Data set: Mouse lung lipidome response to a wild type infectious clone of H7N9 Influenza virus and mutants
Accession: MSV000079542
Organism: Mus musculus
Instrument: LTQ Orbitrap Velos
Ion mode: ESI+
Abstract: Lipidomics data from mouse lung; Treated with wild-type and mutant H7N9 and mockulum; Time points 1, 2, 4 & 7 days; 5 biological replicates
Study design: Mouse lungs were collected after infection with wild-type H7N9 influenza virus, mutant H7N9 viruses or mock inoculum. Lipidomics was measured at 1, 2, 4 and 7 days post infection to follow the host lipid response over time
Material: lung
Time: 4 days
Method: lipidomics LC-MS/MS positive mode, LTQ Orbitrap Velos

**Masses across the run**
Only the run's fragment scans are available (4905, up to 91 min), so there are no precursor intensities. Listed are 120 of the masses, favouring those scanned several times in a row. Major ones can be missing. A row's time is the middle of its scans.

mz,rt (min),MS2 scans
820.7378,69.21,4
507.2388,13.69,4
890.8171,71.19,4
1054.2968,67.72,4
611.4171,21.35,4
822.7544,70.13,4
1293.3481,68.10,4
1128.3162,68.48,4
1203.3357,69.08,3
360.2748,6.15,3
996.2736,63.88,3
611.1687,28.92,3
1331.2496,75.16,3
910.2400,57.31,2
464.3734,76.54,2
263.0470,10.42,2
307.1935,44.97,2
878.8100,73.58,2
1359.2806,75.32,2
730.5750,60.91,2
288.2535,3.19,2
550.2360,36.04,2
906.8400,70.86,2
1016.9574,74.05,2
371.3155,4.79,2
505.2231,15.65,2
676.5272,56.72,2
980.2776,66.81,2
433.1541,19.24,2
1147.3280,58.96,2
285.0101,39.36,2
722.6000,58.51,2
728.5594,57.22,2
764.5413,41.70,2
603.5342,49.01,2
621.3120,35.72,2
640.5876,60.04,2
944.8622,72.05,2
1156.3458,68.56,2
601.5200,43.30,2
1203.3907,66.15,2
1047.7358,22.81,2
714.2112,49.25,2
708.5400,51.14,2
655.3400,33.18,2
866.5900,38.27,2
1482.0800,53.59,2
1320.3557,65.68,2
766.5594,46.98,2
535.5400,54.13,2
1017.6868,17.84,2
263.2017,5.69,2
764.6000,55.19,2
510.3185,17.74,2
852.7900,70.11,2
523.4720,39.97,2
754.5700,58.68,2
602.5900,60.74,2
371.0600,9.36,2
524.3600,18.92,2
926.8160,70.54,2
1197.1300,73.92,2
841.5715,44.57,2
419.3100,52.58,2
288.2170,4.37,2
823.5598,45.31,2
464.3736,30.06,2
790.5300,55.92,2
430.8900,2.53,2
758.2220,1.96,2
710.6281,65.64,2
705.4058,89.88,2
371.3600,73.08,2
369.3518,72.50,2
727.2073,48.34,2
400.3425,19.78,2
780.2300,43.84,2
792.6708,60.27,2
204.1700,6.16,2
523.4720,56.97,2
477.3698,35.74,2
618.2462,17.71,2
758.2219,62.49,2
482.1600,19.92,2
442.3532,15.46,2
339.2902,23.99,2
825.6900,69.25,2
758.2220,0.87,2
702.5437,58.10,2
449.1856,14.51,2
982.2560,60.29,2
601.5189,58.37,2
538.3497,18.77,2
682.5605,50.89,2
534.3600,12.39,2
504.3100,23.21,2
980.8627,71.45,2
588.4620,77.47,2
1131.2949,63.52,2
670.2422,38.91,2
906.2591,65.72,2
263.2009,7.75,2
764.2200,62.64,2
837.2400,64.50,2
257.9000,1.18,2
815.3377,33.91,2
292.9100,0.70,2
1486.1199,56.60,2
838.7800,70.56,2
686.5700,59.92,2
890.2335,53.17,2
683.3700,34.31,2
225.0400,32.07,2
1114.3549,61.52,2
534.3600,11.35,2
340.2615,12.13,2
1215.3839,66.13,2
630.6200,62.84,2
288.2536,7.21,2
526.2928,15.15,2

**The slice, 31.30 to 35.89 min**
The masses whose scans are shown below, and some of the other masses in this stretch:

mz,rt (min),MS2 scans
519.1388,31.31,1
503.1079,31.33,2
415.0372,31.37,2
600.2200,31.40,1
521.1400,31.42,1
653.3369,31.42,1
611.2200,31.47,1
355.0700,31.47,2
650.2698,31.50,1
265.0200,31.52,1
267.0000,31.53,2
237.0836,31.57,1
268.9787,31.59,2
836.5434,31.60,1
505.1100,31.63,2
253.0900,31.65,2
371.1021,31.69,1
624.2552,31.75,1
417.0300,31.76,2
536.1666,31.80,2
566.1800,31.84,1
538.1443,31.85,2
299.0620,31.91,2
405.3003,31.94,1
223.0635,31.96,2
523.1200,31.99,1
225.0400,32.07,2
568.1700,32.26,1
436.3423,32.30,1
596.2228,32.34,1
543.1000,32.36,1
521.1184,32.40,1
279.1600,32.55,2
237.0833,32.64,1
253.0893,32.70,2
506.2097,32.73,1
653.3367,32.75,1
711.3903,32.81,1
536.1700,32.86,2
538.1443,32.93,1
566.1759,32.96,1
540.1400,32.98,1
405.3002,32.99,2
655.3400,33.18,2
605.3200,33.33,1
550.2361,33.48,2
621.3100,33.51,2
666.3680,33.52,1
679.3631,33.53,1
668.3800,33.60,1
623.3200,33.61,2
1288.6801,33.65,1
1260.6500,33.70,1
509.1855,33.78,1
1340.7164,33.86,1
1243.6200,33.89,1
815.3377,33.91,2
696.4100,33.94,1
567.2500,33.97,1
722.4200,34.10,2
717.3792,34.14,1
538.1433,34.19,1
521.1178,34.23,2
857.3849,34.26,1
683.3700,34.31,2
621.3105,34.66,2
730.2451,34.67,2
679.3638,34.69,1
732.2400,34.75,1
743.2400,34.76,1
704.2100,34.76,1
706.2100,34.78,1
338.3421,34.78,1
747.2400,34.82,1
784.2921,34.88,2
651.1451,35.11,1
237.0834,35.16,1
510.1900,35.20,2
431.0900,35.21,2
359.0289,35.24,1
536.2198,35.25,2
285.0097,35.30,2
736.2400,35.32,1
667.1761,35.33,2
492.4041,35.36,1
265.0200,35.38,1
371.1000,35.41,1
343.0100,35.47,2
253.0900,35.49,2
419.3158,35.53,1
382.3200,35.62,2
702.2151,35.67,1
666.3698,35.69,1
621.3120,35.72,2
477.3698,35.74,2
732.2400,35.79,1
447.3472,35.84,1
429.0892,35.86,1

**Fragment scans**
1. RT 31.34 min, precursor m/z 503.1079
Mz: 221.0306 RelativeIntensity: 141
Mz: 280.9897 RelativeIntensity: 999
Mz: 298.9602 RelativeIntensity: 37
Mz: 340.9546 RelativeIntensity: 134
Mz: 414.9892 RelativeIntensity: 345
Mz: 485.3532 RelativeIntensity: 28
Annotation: Likely siloxane background ion. A better scan would help confirm this. (p = 0.93)

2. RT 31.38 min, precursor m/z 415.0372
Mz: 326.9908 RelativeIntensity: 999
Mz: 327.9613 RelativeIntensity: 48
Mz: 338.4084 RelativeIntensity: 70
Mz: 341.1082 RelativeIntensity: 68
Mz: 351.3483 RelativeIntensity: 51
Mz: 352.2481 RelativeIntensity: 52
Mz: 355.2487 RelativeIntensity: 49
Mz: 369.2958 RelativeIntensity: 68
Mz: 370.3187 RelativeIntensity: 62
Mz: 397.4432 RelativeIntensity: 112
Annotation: Likely inorganic or metal-containing ion. A better scan would help confirm this. (p = 0.78)

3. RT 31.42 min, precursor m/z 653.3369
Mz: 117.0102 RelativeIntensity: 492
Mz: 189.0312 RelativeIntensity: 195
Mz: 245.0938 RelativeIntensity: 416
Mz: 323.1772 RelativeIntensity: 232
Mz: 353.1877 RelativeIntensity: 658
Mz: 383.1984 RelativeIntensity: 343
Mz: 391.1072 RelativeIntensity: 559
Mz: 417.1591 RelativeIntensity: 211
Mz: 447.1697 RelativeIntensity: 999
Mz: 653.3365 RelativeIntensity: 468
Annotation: Tentative composition C34H55O8P2+. (p = 0.57)

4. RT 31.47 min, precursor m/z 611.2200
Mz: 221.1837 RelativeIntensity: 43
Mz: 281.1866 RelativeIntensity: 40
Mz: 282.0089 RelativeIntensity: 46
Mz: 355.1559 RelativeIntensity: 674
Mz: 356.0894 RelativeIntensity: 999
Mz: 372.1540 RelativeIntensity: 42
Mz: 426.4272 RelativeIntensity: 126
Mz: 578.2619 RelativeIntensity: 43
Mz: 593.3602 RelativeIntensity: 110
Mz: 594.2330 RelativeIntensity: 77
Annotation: Likely siloxane background ion. A better scan would help confirm this. (p = 0.76)

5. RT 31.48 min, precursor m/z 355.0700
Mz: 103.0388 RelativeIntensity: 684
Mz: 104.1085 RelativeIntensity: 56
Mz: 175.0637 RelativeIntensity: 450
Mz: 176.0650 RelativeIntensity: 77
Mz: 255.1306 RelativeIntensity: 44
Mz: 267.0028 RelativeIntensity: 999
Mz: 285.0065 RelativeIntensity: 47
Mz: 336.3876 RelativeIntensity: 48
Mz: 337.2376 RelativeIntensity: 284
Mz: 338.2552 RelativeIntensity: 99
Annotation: Likely siloxane background ion. A better scan would help confirm this. (p = 0.93)

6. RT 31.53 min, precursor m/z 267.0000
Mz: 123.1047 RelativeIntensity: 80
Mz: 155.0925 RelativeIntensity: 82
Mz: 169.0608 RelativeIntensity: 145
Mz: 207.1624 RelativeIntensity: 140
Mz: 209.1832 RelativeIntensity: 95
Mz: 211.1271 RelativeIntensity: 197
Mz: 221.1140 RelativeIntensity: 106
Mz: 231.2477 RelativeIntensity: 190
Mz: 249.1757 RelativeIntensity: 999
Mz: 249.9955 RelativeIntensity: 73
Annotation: Likely inorganic or metal-containing ion. A better scan would help confirm this. (p = 0.70)

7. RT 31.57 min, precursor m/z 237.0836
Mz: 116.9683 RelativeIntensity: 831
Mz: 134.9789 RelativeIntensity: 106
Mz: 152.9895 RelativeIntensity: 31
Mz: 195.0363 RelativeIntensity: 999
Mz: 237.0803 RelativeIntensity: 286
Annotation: Likely inorganic or metal-containing ion. (p = 0.93)

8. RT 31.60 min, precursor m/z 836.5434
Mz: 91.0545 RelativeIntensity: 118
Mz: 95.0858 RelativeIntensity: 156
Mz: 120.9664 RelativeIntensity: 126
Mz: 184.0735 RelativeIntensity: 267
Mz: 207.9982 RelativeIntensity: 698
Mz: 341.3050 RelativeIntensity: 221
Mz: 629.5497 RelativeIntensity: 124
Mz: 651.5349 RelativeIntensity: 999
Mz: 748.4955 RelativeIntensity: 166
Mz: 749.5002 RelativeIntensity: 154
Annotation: Assigned product ions: 748.4955 C42H71NO8P+, 629.5497 C41H73O4+, 341.3050 C21H41O3+, 184.0735 C5H15NO4P+, 95.0858 C7H11+, 91.0545 C7H7+. A weak lead: PS 40:6, C46H78NO10P, [M+H]+. (p = 0.68)

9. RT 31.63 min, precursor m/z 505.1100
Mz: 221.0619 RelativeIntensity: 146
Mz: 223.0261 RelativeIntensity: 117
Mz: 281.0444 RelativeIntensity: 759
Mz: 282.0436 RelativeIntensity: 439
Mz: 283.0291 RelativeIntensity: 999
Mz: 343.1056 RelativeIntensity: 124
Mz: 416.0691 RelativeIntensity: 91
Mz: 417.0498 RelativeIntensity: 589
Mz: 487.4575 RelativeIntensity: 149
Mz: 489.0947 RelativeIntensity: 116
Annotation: Likely siloxane background ion. A better scan would help confirm this. (p = 0.93)

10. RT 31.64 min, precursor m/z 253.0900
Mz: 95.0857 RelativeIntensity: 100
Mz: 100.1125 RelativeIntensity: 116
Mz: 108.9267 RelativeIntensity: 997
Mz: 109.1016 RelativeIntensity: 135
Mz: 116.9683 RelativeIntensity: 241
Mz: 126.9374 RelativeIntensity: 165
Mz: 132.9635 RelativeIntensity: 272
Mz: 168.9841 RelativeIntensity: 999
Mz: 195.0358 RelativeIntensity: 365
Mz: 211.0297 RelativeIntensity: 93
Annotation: Low-mass fragments fit 109.1016 C8H13+, 95.0857 C7H11+.

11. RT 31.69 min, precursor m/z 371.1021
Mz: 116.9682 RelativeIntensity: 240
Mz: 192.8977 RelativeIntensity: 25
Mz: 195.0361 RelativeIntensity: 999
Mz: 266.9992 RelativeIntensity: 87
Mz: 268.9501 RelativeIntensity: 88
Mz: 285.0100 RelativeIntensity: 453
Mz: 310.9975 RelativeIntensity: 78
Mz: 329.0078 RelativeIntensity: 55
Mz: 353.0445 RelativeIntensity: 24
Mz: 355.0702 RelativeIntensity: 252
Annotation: Likely siloxane background ion. (p = 0.95)

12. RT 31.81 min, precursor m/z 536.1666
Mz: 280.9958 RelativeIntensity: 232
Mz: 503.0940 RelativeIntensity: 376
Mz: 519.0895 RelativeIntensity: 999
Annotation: Likely siloxane background ion. A better scan would help confirm this. (p = 0.93)

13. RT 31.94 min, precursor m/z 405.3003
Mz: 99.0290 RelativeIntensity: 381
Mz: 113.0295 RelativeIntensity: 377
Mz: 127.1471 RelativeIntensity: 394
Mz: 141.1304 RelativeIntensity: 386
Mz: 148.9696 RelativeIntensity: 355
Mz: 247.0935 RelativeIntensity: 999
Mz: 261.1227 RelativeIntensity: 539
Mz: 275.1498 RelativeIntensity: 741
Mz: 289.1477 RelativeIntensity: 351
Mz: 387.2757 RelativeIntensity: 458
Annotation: Tentative composition C25H41O4+. A better scan would help confirm this. Some main peaks are unassigned, so the spectrum may be mixed.

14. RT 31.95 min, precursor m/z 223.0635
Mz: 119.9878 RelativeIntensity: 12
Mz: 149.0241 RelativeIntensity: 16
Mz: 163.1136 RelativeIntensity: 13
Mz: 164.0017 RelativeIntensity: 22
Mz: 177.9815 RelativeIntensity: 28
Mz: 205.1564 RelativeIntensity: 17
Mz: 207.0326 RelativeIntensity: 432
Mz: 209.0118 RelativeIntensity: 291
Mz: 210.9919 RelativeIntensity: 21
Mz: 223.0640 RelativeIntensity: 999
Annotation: Likely siloxane background ion. (p = 0.95)

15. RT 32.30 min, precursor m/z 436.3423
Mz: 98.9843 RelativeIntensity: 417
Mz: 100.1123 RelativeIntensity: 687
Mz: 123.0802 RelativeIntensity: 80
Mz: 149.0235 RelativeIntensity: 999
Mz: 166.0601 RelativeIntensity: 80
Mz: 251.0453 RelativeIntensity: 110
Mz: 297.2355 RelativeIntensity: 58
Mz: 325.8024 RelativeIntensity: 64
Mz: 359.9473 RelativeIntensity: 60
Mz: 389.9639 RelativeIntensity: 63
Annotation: Low-mass fragments fit 100.1123 C6H14N+.

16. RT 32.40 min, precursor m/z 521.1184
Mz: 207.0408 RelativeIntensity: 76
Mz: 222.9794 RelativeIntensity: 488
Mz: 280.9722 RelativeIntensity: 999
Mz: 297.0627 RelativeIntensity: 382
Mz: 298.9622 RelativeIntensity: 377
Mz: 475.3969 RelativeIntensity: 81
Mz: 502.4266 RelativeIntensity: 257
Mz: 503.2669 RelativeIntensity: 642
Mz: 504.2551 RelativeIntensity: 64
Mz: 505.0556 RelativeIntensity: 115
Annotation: Likely siloxane background ion. A better scan would help confirm this. (p = 0.93)

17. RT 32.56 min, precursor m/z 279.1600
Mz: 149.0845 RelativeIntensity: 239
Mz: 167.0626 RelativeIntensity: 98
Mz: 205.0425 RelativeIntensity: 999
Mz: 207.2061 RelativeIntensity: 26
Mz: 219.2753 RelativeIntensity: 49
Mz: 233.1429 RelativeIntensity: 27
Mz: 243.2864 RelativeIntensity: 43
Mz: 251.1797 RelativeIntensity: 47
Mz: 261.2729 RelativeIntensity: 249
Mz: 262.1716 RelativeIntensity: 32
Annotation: The ion is C16H23O4+. A better scan would help confirm this. Some main peaks are unassigned, so the spectrum may be mixed.

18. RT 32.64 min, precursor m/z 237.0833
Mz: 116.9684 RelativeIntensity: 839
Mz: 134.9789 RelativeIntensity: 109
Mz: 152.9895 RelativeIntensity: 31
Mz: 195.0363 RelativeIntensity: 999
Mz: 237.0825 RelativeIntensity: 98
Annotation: Likely inorganic or metal-containing ion. (p = 0.93)

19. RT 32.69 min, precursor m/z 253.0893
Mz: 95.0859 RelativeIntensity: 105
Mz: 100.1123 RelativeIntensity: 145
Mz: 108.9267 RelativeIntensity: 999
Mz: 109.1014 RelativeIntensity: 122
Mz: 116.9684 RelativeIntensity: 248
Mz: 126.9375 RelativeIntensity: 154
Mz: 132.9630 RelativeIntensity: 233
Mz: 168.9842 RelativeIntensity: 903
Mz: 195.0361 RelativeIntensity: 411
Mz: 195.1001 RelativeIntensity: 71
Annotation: Low-mass fragments fit 109.1014 C8H13+, 95.0859 C7H11+.

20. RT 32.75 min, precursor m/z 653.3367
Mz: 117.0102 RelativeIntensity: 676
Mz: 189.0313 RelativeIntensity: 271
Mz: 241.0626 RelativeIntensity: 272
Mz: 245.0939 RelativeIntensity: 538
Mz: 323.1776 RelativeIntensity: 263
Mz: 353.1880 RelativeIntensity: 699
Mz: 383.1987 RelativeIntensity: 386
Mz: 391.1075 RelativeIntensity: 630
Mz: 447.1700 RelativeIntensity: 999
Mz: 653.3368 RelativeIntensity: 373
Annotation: Peaks explained: 447.1700 C20H33O7P2+, 391.1075 C16H25O7P2+, 383.1987 C20H32O5P+, 353.1880 C19H30O4P+, 245.0939 C11H18O4P+, 241.0626 C11H14O4P+. Tentative composition C34H55O8P2+. (p = 0.57)

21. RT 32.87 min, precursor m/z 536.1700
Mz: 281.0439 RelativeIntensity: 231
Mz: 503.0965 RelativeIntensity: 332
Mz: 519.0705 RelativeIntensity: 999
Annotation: Likely siloxane background ion. A better scan would help confirm this. (p = 0.93)

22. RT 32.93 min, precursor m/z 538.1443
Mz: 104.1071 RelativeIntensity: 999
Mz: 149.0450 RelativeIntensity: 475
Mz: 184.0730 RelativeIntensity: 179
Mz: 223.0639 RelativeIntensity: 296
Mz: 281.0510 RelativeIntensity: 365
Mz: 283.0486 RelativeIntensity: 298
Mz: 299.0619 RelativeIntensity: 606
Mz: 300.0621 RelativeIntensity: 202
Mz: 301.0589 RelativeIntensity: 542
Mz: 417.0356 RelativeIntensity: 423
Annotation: Low-mass fragments fit 104.1071 C5H14NO+. Commonly read as 104.1071 (choline), though other structures fit.

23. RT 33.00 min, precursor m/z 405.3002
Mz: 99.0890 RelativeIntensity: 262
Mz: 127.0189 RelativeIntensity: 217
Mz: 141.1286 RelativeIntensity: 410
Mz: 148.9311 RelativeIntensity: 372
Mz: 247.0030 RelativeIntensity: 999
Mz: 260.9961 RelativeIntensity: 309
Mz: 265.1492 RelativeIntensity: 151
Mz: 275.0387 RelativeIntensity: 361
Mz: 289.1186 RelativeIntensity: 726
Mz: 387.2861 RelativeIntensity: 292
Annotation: Tentative composition C25H41O4+. A better scan would help confirm this. Some main peaks are unassigned, so the spectrum may be mixed.

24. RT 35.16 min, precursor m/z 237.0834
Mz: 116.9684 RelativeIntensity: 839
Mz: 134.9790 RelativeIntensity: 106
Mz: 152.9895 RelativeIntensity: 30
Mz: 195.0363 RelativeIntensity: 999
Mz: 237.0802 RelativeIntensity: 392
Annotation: Likely inorganic or metal-containing ion. (p = 0.93)

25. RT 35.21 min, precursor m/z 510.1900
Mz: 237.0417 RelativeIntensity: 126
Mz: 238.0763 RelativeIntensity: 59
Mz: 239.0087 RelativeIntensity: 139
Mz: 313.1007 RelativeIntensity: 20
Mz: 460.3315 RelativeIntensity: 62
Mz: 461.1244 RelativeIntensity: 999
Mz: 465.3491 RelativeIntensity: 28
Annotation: Formula candidates: C23H32N3O8S+, score 0.21.

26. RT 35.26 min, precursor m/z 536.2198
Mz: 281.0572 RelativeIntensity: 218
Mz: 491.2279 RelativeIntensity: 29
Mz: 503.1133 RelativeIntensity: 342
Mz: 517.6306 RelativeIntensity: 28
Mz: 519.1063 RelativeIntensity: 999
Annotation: Likely siloxane background ion. A better scan would help confirm this. (p = 0.93)

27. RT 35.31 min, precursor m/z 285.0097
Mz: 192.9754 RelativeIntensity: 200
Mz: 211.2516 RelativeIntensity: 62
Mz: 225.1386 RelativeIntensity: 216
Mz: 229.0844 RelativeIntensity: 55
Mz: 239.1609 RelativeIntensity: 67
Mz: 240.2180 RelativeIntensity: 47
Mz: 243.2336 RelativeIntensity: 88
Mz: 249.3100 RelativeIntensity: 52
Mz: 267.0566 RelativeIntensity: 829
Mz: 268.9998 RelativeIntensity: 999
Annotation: Likely inorganic or metal-containing ion. A better scan would help confirm this. (p = 0.78)

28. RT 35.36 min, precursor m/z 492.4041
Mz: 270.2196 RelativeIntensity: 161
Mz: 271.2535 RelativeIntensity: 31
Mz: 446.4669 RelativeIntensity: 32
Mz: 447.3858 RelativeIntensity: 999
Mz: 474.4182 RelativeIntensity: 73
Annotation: Tentative composition C30H54NO4+. (p = 0.58)

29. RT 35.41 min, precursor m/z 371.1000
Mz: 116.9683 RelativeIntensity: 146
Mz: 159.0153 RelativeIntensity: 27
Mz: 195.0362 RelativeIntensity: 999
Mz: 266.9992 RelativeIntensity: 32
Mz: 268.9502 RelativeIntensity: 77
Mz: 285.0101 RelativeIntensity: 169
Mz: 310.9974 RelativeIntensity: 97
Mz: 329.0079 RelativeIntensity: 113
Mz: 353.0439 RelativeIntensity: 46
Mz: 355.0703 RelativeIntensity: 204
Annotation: Likely siloxane background ion. A better scan would help confirm this. (p = 0.92)

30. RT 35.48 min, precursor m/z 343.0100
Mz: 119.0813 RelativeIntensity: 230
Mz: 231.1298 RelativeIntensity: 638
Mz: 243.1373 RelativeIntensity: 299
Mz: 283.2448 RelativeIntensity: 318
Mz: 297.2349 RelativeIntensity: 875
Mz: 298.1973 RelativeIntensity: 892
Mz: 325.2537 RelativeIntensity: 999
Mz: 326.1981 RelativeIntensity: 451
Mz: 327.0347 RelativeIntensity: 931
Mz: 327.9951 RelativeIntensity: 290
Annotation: Likely inorganic or metal-containing ion. A better scan would help confirm this. (p = 0.78)

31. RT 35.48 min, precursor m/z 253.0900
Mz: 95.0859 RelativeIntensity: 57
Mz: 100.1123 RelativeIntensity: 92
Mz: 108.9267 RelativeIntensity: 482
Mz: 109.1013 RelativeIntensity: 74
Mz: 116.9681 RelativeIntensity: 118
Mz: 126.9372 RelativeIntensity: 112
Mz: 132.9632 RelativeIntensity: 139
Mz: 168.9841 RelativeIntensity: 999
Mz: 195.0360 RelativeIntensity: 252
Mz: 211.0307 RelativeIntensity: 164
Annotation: Low-mass fragments fit 109.1013 C8H13+, 95.0859 C7H11+.

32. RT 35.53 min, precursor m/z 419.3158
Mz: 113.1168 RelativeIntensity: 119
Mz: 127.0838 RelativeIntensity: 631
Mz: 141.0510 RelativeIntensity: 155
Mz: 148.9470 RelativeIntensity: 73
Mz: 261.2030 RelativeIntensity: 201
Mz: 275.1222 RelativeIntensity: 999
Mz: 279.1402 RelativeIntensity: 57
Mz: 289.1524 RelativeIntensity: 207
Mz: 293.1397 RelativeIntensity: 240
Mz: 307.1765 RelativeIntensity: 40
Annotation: Tentative composition C26H43O4+. A better scan would help confirm this. Some main peaks are unassigned, so the spectrum may be mixed.

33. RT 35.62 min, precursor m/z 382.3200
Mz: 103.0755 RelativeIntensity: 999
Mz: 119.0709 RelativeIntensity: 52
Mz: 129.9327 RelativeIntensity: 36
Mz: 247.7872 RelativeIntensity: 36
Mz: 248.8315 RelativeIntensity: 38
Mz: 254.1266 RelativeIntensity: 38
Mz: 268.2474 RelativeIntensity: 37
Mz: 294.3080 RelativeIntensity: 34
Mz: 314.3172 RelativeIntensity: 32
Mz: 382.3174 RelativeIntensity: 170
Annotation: Low-mass fragments fit 119.0709 C5H11O3+, 103.0755 C5H11O2+.

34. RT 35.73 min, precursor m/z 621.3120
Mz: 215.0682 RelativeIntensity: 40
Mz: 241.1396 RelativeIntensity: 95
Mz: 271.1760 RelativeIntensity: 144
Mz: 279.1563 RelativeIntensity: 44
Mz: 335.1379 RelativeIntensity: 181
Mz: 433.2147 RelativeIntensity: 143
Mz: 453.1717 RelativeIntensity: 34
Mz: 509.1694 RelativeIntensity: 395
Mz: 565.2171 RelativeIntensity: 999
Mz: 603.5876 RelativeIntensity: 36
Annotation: The ion is C33H51O7P2+. A better scan would help confirm this. Some main peaks are unassigned, so the spectrum may be mixed.

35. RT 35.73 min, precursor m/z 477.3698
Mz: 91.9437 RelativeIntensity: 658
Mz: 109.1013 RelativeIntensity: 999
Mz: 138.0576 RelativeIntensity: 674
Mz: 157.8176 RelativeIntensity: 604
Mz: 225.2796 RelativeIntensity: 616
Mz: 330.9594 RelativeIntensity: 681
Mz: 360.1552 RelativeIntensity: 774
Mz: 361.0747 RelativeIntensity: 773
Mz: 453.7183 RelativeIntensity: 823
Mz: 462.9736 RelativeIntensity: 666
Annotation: Tentative composition C28H49N2O4+. A better scan would help confirm this. Some main peaks are unassigned, so the spectrum may be mixed.

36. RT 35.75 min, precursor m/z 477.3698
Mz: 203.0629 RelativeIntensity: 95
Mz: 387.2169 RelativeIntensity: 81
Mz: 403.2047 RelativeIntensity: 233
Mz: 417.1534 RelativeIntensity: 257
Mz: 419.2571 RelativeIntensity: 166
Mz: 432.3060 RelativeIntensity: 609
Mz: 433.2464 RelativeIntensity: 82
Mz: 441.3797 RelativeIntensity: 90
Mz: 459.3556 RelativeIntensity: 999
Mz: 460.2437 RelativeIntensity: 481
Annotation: Tentative composition C28H49N2O4+. A better scan would help confirm this. Some main peaks are unassigned, so the spectrum may be mixed.

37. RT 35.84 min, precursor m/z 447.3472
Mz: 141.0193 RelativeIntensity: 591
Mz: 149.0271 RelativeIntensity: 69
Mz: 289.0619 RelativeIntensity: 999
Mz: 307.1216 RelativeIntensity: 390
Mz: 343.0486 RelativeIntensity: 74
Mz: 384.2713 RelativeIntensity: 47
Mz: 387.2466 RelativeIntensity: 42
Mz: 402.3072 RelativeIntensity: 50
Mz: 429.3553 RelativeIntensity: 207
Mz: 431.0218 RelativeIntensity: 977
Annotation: Tentative composition C28H47O4+. Some main peaks are unassigned, so the spectrum may be mixed.

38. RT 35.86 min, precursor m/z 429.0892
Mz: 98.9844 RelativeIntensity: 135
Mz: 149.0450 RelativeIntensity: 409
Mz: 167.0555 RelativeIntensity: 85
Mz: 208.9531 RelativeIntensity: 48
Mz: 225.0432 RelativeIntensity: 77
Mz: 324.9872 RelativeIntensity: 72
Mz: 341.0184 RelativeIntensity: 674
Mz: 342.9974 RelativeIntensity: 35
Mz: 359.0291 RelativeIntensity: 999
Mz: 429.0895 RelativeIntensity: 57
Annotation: Likely siloxane background ion. (p = 0.95)

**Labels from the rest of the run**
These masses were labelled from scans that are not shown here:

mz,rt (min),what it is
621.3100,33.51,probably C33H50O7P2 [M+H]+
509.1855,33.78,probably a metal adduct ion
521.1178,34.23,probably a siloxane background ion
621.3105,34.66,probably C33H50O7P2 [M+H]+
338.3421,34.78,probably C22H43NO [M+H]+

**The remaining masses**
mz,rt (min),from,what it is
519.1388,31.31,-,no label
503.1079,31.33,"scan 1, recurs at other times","probably a siloxane background ion (perhaps background, or a peak's tail)"
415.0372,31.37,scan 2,probably an inorganic or metal-containing ion
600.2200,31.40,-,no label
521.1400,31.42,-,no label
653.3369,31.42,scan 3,tentatively C34H55O8P2+
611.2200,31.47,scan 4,probably a siloxane background ion
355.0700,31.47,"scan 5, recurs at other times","probably a siloxane background ion (perhaps background, or a peak's tail)"
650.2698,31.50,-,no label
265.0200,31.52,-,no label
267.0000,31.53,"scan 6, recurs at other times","probably an inorganic or metal-containing ion (perhaps background, or a peak's tail)"
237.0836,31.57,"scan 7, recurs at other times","probably an inorganic or metal-containing ion (perhaps background, or a peak's tail)"
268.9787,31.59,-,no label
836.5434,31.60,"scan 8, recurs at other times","tentatively PS 40:6, C46H78NO10P [M+H]+ (perhaps background, or a peak's tail)"
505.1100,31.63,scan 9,probably a siloxane background ion
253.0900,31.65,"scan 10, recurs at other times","no label (perhaps background, or a peak's tail)"
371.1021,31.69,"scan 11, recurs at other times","probably a siloxane background ion (perhaps background, or a peak's tail)"
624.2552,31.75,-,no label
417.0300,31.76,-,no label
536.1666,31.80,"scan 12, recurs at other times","probably a siloxane background ion (perhaps background, or a peak's tail)"
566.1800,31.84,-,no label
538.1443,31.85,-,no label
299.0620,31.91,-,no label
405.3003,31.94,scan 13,tentatively C25H41O4+ (the spectrum may be mixed)
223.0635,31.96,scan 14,probably a siloxane background ion
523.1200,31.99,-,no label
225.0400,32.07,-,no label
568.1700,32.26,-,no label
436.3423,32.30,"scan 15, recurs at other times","no label (perhaps background, or a peak's tail)"
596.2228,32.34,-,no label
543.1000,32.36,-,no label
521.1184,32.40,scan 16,probably a siloxane background ion
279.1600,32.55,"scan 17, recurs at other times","probably C16H23O4+ (the spectrum may be mixed) (perhaps background, or a peak's tail)"
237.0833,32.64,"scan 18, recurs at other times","probably an inorganic or metal-containing ion (perhaps background, or a peak's tail)"
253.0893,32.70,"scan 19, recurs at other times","no label (perhaps background, or a peak's tail)"
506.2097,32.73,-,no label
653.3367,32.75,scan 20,tentatively C34H55O8P2+
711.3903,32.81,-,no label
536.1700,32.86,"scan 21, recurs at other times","probably a siloxane background ion (perhaps background, or a peak's tail)"
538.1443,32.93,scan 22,no label
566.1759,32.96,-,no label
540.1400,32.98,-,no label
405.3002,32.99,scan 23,tentatively C25H41O4+ (the spectrum may be mixed)
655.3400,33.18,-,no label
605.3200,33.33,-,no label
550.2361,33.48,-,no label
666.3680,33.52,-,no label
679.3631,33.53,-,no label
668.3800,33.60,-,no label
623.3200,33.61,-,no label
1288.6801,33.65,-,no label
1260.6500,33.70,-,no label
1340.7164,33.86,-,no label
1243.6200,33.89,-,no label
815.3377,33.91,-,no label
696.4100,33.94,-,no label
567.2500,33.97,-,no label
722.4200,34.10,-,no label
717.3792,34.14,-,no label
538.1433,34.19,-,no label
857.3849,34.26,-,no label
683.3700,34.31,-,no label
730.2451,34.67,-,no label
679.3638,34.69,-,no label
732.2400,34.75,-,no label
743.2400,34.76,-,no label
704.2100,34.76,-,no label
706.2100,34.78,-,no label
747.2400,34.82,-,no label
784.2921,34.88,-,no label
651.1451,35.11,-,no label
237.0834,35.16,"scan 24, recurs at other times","probably an inorganic or metal-containing ion (perhaps background, or a peak's tail)"
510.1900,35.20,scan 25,no label
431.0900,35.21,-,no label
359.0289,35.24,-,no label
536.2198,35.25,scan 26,probably a siloxane background ion
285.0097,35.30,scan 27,probably an inorganic or metal-containing ion
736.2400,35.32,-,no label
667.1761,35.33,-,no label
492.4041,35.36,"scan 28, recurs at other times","tentatively C30H54NO4+ (perhaps background, or a peak's tail)"
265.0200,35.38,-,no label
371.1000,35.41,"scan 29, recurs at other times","probably a siloxane background ion (perhaps background, or a peak's tail)"
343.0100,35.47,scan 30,probably an inorganic or metal-containing ion
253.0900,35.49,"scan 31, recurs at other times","no label (perhaps background, or a peak's tail)"
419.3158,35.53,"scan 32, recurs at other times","tentatively C26H43O4+ (the spectrum may be mixed) (perhaps background, or a peak's tail)"
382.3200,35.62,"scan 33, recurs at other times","no label (perhaps background, or a peak's tail)"
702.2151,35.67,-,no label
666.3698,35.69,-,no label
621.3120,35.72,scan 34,probably C33H51O7P2+ (the spectrum may be mixed)
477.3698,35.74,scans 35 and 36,tentatively C28H49N2O4+ (the spectrum may be mixed)
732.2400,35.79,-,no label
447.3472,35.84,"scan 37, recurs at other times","tentatively C28H47O4+ (the spectrum may be mixed) (perhaps background, or a peak's tail)"
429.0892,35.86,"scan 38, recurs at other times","probably a siloxane background ion (perhaps background, or a peak's tail)"